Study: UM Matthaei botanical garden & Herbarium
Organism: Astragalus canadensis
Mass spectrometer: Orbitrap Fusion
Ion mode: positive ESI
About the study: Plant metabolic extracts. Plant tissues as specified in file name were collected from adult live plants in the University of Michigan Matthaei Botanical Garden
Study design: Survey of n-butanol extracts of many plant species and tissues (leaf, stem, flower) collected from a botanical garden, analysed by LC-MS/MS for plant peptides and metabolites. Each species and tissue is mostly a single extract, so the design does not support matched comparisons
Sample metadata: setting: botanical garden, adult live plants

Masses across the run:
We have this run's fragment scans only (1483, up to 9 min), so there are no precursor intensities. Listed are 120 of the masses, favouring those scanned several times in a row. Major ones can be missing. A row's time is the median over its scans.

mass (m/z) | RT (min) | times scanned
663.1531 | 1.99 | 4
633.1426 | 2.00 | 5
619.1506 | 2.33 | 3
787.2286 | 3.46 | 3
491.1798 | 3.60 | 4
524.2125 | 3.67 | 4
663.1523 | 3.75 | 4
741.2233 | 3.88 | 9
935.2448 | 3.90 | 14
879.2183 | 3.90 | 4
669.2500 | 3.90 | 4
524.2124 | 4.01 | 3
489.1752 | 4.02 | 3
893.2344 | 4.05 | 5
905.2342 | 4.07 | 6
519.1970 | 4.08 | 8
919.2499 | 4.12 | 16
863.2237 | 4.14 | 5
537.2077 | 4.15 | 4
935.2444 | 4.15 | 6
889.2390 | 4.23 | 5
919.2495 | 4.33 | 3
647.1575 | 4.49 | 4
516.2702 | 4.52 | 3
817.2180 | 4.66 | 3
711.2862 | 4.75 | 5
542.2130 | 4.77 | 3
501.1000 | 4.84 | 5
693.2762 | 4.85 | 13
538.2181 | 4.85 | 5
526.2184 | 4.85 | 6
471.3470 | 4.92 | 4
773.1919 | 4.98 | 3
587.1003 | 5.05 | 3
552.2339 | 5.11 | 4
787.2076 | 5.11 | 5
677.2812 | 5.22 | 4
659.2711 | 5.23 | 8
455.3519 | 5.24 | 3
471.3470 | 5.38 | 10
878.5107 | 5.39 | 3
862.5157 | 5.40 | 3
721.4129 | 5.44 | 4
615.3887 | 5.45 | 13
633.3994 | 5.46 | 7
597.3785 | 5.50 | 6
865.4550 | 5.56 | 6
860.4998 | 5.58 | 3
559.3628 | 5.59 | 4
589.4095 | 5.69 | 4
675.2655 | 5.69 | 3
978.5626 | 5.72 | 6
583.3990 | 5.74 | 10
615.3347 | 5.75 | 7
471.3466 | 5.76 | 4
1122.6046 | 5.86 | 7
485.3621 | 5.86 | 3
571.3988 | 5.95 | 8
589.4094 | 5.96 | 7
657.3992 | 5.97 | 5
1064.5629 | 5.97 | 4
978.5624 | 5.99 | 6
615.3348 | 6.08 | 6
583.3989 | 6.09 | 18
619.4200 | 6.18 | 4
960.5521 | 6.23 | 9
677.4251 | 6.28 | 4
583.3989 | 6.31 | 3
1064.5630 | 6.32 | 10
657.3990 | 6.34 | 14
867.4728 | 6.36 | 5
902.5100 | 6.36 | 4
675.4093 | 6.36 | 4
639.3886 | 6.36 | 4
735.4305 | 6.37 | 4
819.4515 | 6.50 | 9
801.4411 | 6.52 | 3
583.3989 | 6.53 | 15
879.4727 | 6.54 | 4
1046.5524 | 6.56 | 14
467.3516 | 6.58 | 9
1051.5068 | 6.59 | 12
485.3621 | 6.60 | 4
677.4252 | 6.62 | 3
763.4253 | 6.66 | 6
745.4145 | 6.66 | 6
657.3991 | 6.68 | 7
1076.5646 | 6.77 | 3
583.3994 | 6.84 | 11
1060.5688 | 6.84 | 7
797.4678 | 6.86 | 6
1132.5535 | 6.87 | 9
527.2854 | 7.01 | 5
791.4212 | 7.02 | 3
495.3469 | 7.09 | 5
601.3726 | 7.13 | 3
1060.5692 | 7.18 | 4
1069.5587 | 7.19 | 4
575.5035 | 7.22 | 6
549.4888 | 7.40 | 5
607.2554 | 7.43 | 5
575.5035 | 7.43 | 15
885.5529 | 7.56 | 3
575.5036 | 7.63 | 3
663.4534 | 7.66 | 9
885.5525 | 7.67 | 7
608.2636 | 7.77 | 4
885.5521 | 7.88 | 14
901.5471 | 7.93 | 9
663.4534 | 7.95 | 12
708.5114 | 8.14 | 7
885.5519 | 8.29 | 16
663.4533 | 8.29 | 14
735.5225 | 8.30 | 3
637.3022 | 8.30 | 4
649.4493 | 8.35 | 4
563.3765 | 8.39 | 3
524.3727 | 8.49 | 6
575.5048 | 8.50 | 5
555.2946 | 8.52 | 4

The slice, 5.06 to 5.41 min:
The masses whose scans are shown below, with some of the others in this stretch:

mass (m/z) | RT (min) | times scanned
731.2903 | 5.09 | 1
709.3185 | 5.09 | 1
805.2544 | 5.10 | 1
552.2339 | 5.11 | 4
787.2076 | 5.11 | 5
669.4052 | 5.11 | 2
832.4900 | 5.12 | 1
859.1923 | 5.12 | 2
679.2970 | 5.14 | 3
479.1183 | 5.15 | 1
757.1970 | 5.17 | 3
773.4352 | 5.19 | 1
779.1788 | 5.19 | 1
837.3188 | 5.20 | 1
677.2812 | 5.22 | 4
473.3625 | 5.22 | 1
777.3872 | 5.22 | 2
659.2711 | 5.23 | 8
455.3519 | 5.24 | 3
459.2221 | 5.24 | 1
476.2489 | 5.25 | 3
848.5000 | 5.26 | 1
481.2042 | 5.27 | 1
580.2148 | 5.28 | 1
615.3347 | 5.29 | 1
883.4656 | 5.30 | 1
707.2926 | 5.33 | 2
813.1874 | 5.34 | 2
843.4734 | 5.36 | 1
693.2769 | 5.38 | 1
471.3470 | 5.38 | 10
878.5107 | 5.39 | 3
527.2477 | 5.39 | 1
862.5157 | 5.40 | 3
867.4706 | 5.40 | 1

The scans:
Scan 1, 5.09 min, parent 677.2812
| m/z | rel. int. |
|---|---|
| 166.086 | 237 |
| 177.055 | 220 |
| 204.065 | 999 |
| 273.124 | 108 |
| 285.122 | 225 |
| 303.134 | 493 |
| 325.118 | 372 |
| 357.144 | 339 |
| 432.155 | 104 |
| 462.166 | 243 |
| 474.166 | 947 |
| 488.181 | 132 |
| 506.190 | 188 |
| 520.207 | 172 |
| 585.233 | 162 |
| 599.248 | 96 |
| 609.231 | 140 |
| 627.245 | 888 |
Ion C35H41N4O10+, likely [M+H]+ of C35H40N4O10; structure open. (p = 0.95).
Fragment ions:
627.245 C34H35N4O8+
609.231 C31H35N3O10+•
506.190 C24H30N2O10+•
474.166 C26H24N3O6+
462.166 C25H24N3O6+
432.155 C24H22N3O5+
357.144 C19H21N2O5+
325.118 C18H17N2O4+
303.134 C16H19N2O4+
285.122 C13H19NO6+•
273.124 C15H17N2O3+
204.065 C11H10NO3+
177.055 C10H9O3+
166.086 C9H12NO2+

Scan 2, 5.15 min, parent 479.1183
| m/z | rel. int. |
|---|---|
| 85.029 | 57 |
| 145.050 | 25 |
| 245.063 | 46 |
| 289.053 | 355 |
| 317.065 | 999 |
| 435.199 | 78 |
Ion formula C22H23O12+; adduct and structure open. (p = 1.00).
Fragment ions:
317.065 C16H13O7+
85.029 C4H5O2+

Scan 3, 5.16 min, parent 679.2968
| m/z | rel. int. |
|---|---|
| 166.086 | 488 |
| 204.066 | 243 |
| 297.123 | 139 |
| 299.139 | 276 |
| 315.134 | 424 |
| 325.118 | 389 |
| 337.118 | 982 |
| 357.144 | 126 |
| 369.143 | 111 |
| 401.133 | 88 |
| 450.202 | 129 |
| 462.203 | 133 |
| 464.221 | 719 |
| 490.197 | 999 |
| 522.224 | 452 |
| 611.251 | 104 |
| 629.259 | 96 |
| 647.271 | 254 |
Tentatively Hv-NCC-1, COC(=O)C1C(=O)c2c([nH]c(Cc3[nH]c(C=O)c(C)c3CCO)c2C)C1c1[nH]c(CC2NC(=O)C(C(O)CO)=C2C)c(C)c1CCC(=O)O (C35H42N4O10, [M+H]+). (p = 0.54).
Fragment ions:
647.271 C34H39N4O9+
611.251 C34H35N4O7+
522.224 C28H32N3O7+
490.197 C27H28N3O6+
462.203 C26H28N3O5+
450.202 C25H28N3O5+
357.144 C19H21N2O5+
337.118 C19H17N2O4+
325.118 C18H17N2O4+
315.134 C17H19N2O4+
299.139 C17H19N2O3+
297.123 C17H17N2O3+
204.066 C11H10NO3+
166.086 C9H12NO2+
Chance of each structure for C35H42N4O10 [M+H]+:
Hv-NCC-1, COC(=O)C1C(=O)c2c([nH]c(Cc3[nH]c(C=O)c(C)c3CCO)c2C)C1c1[nH]c(CC2NC(=O)C(C(O)CO)=C2C)c(C)c1CCC(=O)O 0.54
none of these 0.46

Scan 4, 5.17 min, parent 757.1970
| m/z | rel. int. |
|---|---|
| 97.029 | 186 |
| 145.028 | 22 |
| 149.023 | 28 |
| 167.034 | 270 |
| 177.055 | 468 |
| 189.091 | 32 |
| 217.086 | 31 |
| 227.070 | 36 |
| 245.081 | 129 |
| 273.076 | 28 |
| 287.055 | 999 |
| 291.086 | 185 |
Tentatively COc1cc(C=CC(=O)OCC2(O)COC(OC3C(Oc4cc(O)c5c(=O)cc(-c6ccc(O)c(O)c6)oc5c4)OC(CO)C(O)C3O)C2O)ccc1O or a related isomer (C36H36O18, [M+H]+). (p = 0.51).
Fragment ions:
291.086 C15H15O6+
287.055 C15H11O6+
245.081 C14H13O4+
177.055 C10H9O3+
167.034 C8H7O4+
97.029 C5H5O2+
Chance of each structure for C36H36O18 [M+H]+:
COc1cc(C=CC(=O)OCC2(O)COC(OC3C(Oc4cc(O)c5c(=O)cc(-c6ccc(O)c(O)c6)oc5c4)OC(CO)C(O)C3O)C2O)ccc1O 0.27
none of these 0.73

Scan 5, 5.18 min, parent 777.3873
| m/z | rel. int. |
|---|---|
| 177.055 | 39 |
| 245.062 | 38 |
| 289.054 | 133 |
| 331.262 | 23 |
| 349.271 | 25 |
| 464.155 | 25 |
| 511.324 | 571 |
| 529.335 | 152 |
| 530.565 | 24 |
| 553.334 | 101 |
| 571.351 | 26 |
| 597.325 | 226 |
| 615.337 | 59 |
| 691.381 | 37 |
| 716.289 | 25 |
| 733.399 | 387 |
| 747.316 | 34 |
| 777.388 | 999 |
Mass differences fit CO2 to 733.399, C6H10O5 to 615.337, C6H12O6 to 597.325. No confident formula. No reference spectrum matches.

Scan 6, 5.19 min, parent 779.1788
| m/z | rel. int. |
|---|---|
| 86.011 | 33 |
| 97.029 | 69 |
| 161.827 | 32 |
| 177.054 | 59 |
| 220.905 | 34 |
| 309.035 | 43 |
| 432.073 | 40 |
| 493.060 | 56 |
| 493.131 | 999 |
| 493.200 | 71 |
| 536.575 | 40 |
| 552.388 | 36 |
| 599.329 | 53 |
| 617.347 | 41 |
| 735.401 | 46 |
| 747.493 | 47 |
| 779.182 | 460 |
Elutes with scan 4, and together they fit one molecule, C36H36O18, as [M+H]+ there and [M+Na]+ here. The ion is then C36H36NaO18+.
Fragment ions:
779.182 C36H36NaO18+ (precursor)
493.060 C19H18NaO14+
177.054 C10H9O3+
97.029 C5H5O2+
Chance of each structure for C36H36O18 [M+Na]+:
O=C(C=Cc1ccc(O)cc1)OCC1OC(Oc2cc3c(O)cc(=O)cc-3oc2-c2ccc(O)c(O)c2)C(OC2OC(CO)C(O)C(O)C2O)C(O)C1O 0.05
O=C(C=Cc1ccc(O)cc1)OCC1OC(Oc2c(-c3ccc(O)cc3)oc3cc(O)cc(O)c3c2=O)C(O)C(O)C1OC1OC(CO)C(O)C(O)C1O 0.05
O=C(C=Cc1ccc(O)cc1)OCC1OC(OC2C(O)C(CO)OC(Oc3c(-c4ccc(O)cc4)oc4cc(O)cc(O)c4c3=O)C2O)C(O)C(O)C1O 0.03
none of these 0.87

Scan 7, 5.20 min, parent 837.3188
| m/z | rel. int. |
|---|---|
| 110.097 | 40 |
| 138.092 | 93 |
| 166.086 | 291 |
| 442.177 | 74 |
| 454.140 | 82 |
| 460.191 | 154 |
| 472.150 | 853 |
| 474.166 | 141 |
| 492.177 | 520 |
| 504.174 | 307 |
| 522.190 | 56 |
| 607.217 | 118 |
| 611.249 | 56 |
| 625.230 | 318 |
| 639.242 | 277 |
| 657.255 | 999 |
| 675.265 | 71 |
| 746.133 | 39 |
Ion C41H49N4O15+, likely [M+H]+ of C41H48N4O15; structure open. (p = 0.97).
Fragment ions:
522.190 C27H28N3O8+
504.174 C21H30NO13+
492.177 C26H26N3O7+
474.166 C26H24N3O6+
472.150 C26H22N3O6+
460.191 C31H26NO3+
454.140 C26H20N3O5+
442.177 C26H24N3O4+
166.086 C9H12NO2+
138.092 C8H12NO+

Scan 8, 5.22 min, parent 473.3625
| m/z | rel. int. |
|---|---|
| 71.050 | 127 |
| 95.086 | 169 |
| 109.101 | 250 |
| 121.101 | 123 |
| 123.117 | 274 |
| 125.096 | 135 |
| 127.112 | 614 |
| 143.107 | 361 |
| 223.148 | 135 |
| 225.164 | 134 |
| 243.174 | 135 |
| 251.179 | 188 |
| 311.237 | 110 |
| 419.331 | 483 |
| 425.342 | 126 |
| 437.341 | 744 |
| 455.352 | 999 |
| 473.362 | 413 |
Ion formula C30H49O4+; adduct and structure open. (p = 1.00).
Fragment ions:
473.362 C30H49O4+ (precursor)
455.352 C30H47O3+
437.341 C30H45O2+
425.342 C29H45O2+
419.331 C30H43O+
311.237 C22H31O+
251.179 C19H23+
243.174 C17H23O+
225.164 C17H21+
223.148 C17H19+
143.107 C8H15O2+
127.112 C8H15O+
125.096 C8H13O+
121.101 C9H13+
109.101 C8H13+
95.086 C7H11+
71.050 C4H7O+

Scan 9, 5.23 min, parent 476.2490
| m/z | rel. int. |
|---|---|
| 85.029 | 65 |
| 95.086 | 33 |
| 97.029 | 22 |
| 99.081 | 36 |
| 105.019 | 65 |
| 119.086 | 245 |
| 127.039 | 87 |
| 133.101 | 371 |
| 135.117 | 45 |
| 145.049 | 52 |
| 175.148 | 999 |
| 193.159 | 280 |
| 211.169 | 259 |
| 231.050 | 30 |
Ion C22H38NO10+, likely [M+NH4]+ of C22H34O10; structure open. (p = 0.94).
Fragment ions:
211.169 C13H23O2+
193.159 C13H21O+
175.148 C13H19+
145.049 C6H9O4+
135.117 C10H15+
133.101 C10H13+
127.039 C6H7O3+
119.086 C9H11+
105.019 C3H5O4+
85.029 C4H5O2+
Chance of each structure for C22H34O10 [M+NH4]+:
CC1=CC(=O)CC(C)(C)C1CCC(C)OC1OC(COC(=O)CC(=O)O)C(O)C(O)C1O 0.38
CC(=O)CCC1=C(C)CC(OC2OC(COC(=O)CC(=O)O)C(O)C(O)C2O)CC1(C)C (in silico) 0.04
none of these 0.58

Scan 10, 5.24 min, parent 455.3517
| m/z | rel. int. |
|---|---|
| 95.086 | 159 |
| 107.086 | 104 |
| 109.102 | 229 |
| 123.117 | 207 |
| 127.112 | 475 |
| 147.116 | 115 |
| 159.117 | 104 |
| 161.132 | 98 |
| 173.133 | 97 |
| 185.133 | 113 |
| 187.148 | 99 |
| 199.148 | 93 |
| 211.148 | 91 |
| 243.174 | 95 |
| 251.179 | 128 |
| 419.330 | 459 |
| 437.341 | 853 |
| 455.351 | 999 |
Ion formula C30H47O3+; adduct and structure open. (p = 1.00).
Fragment ions:
455.351 C30H47O3+ (precursor)
437.341 C30H45O2+
419.330 C30H43O+
251.179 C19H23+
243.174 C17H23O+
211.148 C16H19+
187.148 C14H19+
185.133 C14H17+
173.133 C13H17+
161.132 C12H17+
159.117 C12H15+
147.116 C11H15+
127.112 C8H15O+
109.102 C8H13+
107.086 C8H11+
95.086 C7H11+

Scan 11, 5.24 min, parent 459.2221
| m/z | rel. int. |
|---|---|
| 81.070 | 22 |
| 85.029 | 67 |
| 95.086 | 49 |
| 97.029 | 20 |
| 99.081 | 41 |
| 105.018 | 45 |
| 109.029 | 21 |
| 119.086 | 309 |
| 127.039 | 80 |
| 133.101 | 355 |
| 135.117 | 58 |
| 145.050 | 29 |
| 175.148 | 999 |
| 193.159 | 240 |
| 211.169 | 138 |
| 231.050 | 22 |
Comes out with scan 9, and the two masses fit one molecule, C22H34O10, as [M+NH4]+ there and [M+H]+ here. So this ion is probably C22H35O10+.
Fragment ions:
211.169 C13H23O2+
193.159 C13H21O+
175.148 C13H19+
135.117 C10H15+
133.101 C10H13+
127.039 C6H7O3+
119.086 C9H11+
105.018 C3H5O4+
99.081 C6H11O+
95.086 C7H11+
85.029 C4H5O2+

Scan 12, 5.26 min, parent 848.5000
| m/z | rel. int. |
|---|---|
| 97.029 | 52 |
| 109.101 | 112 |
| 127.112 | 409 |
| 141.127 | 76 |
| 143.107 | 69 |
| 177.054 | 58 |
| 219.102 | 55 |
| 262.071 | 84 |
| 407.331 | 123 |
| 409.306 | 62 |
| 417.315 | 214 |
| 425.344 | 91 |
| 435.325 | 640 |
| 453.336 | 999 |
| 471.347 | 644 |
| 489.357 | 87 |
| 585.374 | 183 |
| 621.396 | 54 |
Ion C42H74NO16+, likely [M+NH4]+ of C42H70O16; structure open. (p = 0.92).
Fragment ions:
489.357 C30H49O5+
471.347 C30H47O4+
453.336 C30H45O3+
435.325 C30H43O2+
425.344 C29H45O2+
417.315 C30H41O+
407.331 C29H43O+
262.071 C13H12NO5+
219.102 C13H15O3+
177.054 C10H9O3+
143.107 C8H15O2+
141.127 C9H17O+
127.112 C8H15O+
109.101 C8H13+
97.029 C5H5O2+

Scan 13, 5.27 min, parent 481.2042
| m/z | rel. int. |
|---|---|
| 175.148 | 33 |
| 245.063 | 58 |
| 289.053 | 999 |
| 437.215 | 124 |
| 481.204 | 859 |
Appears at about the same time as scan 9, and together they fit one molecule, C22H34O10, as [M+NH4]+ there and [M+Na]+ here. So this ion is probably C22H34NaO10+.
Fragment ions:
481.204 C22H34NaO10+ (precursor)
437.215 C21H34NaO8+
289.053 C9H14NaO9+
245.063 C8H14NaO7+

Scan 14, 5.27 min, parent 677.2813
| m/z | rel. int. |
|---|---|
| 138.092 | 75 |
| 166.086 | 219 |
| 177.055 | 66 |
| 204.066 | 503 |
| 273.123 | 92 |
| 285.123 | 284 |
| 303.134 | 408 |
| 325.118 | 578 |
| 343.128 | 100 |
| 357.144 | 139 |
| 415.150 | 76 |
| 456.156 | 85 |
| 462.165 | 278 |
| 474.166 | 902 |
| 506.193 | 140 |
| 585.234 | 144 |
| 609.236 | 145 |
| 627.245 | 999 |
Ion C35H41N4O10+, likely [M+H]+ of C35H40N4O10; structure open. (p = 0.97).
Fragment ions:
627.245 C34H35N4O8+
609.236 C34H33N4O7+
585.234 C32H33N4O7+
506.193 C27H28N3O7+
474.166 C26H24N3O6+
456.156 C26H22N3O5+
415.150 C21H23N2O7+
357.144 C19H21N2O5+
325.118 C18H17N2O4+
303.134 C16H19N2O4+
285.123 C16H17N2O3+
204.066 C11H10NO3+
177.055 C10H9O3+
166.086 C9H12NO2+
138.092 C8H12NO+

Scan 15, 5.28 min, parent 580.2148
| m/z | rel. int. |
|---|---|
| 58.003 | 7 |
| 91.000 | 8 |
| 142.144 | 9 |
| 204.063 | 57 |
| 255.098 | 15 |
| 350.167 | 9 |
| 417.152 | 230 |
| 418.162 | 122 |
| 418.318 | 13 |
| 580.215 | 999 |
Mass differences fit C6H10O5 to 418.162. Formula candidates: C27H38N3O7S2+ 0.08. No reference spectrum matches.

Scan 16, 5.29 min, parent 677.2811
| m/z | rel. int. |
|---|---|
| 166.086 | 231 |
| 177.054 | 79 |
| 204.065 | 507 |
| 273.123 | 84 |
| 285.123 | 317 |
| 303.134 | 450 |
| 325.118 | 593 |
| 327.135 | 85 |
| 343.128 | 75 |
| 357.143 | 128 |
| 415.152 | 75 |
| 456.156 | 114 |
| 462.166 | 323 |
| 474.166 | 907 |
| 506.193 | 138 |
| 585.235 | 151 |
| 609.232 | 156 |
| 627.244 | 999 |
Ion C35H41N4O10+, likely [M+H]+ of C35H40N4O10; structure open. (p = 0.98). Class: Tetrapyrroles and derivatives.
Fragment ions:
627.244 C34H35N4O8+
609.232 C31H35N3O10+•
585.235 C32H33N4O7+
506.193 C27H28N3O7+
474.166 C26H24N3O6+
462.166 C25H24N3O6+
456.156 C26H22N3O5+
415.152 C21H23N2O7+
343.128 C18H19N2O5+
327.135 C18H19N2O4+
325.118 C18H17N2O4+
303.134 C16H19N2O4+
285.123 C16H17N2O3+
273.123 C15H17N2O3+
204.065 C11H10NO3+
177.054 C10H9O3+
166.086 C9H12NO2+

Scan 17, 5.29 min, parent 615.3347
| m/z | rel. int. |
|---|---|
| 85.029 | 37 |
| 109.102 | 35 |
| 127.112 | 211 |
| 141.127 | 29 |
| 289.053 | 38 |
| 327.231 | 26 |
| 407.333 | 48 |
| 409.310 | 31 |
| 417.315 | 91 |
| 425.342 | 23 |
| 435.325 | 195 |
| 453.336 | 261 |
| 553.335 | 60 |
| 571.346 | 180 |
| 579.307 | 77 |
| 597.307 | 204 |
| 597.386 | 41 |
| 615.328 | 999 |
Mass differences fit CO2 to 571.346. Small ions: 109.102 C8H13+, 85.029 C4H5O2+. No confident formula. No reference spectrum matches.

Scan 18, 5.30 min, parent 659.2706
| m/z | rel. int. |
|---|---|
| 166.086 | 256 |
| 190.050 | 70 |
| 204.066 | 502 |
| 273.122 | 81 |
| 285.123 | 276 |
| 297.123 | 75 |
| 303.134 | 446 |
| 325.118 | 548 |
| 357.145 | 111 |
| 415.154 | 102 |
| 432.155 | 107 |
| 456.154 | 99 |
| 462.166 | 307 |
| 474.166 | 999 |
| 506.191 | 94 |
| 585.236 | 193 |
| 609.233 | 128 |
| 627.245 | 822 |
This mass peaks at the same time as that of scan 1, and together they fit one molecule, C35H40N4O10, as [M+H]+ there and [M+H-H2O]+ here. The ion is then C35H39N4O9+.
Fragment ions:
627.245 C34H35N4O8+
609.233 C34H33N4O7+
585.236 C32H33N4O7+
474.166 C26H24N3O6+
462.166 C25H24N3O6+
432.155 C24H22N3O5+
357.145 C19H21N2O5+
325.118 C18H17N2O4+
303.134 C16H19N2O4+
297.123 C17H17N2O3+
285.123 C16H17N2O3+
204.066 C11H10NO3+
190.050 C10H8NO3+
166.086 C9H12NO2+

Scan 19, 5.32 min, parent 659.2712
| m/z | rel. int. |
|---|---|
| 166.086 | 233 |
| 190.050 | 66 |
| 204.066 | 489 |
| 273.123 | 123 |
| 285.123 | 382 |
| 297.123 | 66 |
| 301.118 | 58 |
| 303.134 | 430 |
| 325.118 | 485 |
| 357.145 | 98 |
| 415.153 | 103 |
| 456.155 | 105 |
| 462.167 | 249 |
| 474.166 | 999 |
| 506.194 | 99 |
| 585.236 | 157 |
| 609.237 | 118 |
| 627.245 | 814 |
This mass peaks at the same time as that of scan 1, and the two masses fit one molecule, C35H40N4O10, as [M+H]+ there and [M+H-H2O]+ here. So this ion is probably C35H39N4O9+.
Fragment ions:
627.245 C34H35N4O8+
609.237 C34H33N4O7+
585.236 C32H33N4O7+
506.194 C27H28N3O7+
474.166 C26H24N3O6+
462.167 C25H24N3O6+
456.155 C26H22N3O5+
415.153 C21H23N2O7+
357.145 C19H21N2O5+
325.118 C18H17N2O4+
303.134 C16H19N2O4+
301.118 C16H17N2O4+
297.123 C17H17N2O3+
285.123 C16H17N2O3+
273.123 C15H17N2O3+
204.066 C11H10NO3+
190.050 C10H8NO3+
166.086 C9H12NO2+

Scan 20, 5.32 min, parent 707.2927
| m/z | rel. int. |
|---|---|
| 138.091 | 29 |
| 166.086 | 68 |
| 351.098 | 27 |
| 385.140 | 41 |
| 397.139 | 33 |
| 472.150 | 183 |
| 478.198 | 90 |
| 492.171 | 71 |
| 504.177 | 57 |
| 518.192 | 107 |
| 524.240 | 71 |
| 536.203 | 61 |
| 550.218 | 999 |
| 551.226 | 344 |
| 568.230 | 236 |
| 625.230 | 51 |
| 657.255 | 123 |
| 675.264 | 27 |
Ion C36H43N4O11+, likely [M+H]+ of C36H42N4O11; structure open. (p = 0.76).
Fragment ions:
657.255 C35H37N4O9+
625.230 C34H33N4O8+
568.230 C29H34N3O9+
551.226 C26H35N2O11+
550.218 C29H32N3O8+
536.203 C28H30N3O8+
524.240 C28H34N3O7+
518.192 C28H28N3O7+
504.177 C27H26N3O7+
478.198 C26H28N3O6+
385.140 C20H21N2O6+
166.086 C9H12NO2+

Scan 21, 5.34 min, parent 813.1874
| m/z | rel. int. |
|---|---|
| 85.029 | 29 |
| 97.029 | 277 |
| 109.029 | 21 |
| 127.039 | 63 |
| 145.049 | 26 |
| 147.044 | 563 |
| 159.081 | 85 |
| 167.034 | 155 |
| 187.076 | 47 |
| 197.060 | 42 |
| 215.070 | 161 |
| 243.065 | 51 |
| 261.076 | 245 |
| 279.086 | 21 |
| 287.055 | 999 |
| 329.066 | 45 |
Ion formula C38H37O20+; adduct and structure open. (p = 0.94).
Fragment ions:
329.066 C17H13O7+
287.055 C15H11O6+
261.076 C14H13O5+
243.065 C14H11O4+
215.070 C13H11O3+
197.060 C13H9O2+
187.076 C12H11O2+
167.034 C8H7O4+
159.081 C11H11O+
147.044 C9H7O2+
127.039 C6H7O3+
97.029 C5H5O2+

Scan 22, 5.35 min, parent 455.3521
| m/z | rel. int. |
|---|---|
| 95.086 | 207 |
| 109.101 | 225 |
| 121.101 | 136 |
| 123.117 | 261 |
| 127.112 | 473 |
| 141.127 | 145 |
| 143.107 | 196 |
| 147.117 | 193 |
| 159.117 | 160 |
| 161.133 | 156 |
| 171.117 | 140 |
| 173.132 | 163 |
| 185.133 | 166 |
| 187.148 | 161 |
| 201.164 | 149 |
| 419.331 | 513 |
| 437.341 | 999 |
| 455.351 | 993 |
Ion formula C30H47O3+; adduct and structure open. (p = 1.00).
Fragment ions:
455.351 C30H47O3+ (precursor)
437.341 C30H45O2+
419.331 C30H43O+
201.164 C15H21+
187.148 C14H19+
185.133 C14H17+
173.132 C13H17+
171.117 C13H15+
161.133 C12H17+
159.117 C12H15+
147.117 C11H15+
143.107 C8H15O2+
141.127 C9H17O+
127.112 C8H15O+
121.101 C9H13+
109.101 C8H13+
95.086 C7H11+

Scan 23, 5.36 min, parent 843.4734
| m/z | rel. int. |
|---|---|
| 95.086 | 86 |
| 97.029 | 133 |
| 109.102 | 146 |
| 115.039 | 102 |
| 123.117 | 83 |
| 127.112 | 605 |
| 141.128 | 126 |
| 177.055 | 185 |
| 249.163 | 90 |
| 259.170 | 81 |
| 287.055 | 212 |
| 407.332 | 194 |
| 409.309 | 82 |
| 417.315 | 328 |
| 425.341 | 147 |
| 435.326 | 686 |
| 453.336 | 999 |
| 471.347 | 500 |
Ion C43H71O16+, likely [M+H]+ of C43H70O16; structure open. (p = 0.72).
Fragment ions:
471.347 C30H47O4+
453.336 C30H45O3+
435.326 C30H43O2+
425.341 C29H45O2+
417.315 C30H41O+
409.309 C28H41O2+
407.332 C29H43O+
287.055 C15H11O6+
259.170 C17H23O2+
177.055 C10H9O3+
141.128 C9H17O+
127.112 C8H15O+
115.039 C5H7O3+
109.102 C8H13+
97.029 C5H5O2+
95.086 C7H11+

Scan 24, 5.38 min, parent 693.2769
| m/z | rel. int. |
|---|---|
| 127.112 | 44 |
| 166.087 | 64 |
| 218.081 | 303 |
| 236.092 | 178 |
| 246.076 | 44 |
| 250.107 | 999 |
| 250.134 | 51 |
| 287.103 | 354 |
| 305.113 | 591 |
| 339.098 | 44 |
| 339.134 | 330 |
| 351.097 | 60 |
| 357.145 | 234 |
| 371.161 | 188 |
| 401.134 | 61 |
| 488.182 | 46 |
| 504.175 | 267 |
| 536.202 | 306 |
Tentative composition C35H41N4O11+. This scan alone may not settle the call. (p = 0.52).
Fragment ions:
536.202 C28H30N3O8+
504.175 C24H28N2O10+•
488.182 C27H26N3O6+
401.134 C20H21N2O7+
371.161 C20H23N2O5+
357.145 C19H21N2O5+
351.097 C19H15N2O5+
339.134 C19H19N2O4+
339.098 C18H15N2O5+
305.113 C15H17N2O5+
287.103 C15H15N2O4+
250.134 C16H16N3+
250.107 C13H16NO4+
236.092 C12H14NO4+
218.081 C12H12NO3+
166.087 C9H12NO2+
127.112 C8H15O+

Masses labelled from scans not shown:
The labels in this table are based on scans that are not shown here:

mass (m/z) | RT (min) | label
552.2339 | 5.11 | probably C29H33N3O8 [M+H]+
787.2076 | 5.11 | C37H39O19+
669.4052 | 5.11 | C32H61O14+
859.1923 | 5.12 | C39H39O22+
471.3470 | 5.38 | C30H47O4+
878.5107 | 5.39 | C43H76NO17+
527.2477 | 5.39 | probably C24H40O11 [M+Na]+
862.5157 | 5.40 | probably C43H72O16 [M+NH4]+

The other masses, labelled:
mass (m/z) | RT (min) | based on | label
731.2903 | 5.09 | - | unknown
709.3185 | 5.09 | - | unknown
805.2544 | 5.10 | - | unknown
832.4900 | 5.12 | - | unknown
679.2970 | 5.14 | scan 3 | tentatively Hv-NCC-1, C35H42N4O10 [M+H]+
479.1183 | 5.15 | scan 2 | C22H23O12+
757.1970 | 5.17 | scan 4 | tentatively COc1cc(C=CC(=O)OCC2(O)COC(OC3C(Oc4cc(O)c5c(=O)cc(-c6ccc(O)c(O)c6)oc5c4)OC(CO)C(O)C3O)C2O)ccc1O or an isomer, C36H36O18 [M+H]+
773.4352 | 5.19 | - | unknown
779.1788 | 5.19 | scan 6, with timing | probably [M+Na]+ of the molecule that gives 757.1970 (C36H36O18)
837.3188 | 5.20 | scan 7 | probably C41H48N4O15 [M+H]+
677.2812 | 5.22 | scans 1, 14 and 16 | probably C35H40N4O10 [M+H]+
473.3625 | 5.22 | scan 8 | C30H49O4+
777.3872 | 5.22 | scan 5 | unknown
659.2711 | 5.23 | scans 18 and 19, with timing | probably [M+H-H2O]+ of the molecule that gives 677.2812 (C35H40N4O10)
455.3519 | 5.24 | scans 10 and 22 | C30H47O3+
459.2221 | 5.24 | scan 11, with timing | probably [M+H]+ of the molecule that gives 476.2489 (C22H34O10)
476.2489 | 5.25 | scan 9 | probably C22H34O10 [M+NH4]+
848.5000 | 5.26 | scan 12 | probably C42H70O16 [M+NH4]+
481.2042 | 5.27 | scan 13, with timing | probably [M+Na]+ of the molecule that gives 476.2489 (C22H34O10)
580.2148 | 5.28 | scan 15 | unknown
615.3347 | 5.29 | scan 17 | unknown
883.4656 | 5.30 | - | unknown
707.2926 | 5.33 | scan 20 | probably C36H42N4O11 [M+H]+
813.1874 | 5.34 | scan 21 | C38H37O20+
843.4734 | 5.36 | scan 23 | probably C43H70O16 [M+H]+
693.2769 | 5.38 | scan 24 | tentatively C35H41N4O11+
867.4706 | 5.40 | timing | probably [M+Na]+ of the molecule that gives 862.5157 (C43H72O16)

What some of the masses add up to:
- At 5.17 min, 2 masses probably come from one molecule, tentatively COc1cc(C=CC(=O)OCC2(O)COC(OC3C(Oc4cc(O)c5c(=O)cc(-c6ccc(O)c(O)c6)oc5c4)OC(CO)C(O)C3O)C2O)ccc1O or an isomer (C36H36O18): 757.1970 [M+H]+ and 779.1788 [M+Na]+.
- At 5.22 min, 2 masses probably come from one molecule, C35H40N4O10: 677.2812 [M+H]+ and 659.2711 [M+H-H2O]+.
- At 5.25 min, 3 masses probably come from one molecule, C22H34O10: 476.2489 [M+NH4]+, 459.2221 [M+H]+ and 481.2042 [M+Na]+.
- At 5.40 min, 2 masses probably come from one molecule, C43H72O16: 862.5157 [M+NH4]+ and 867.4706 [M+Na]+.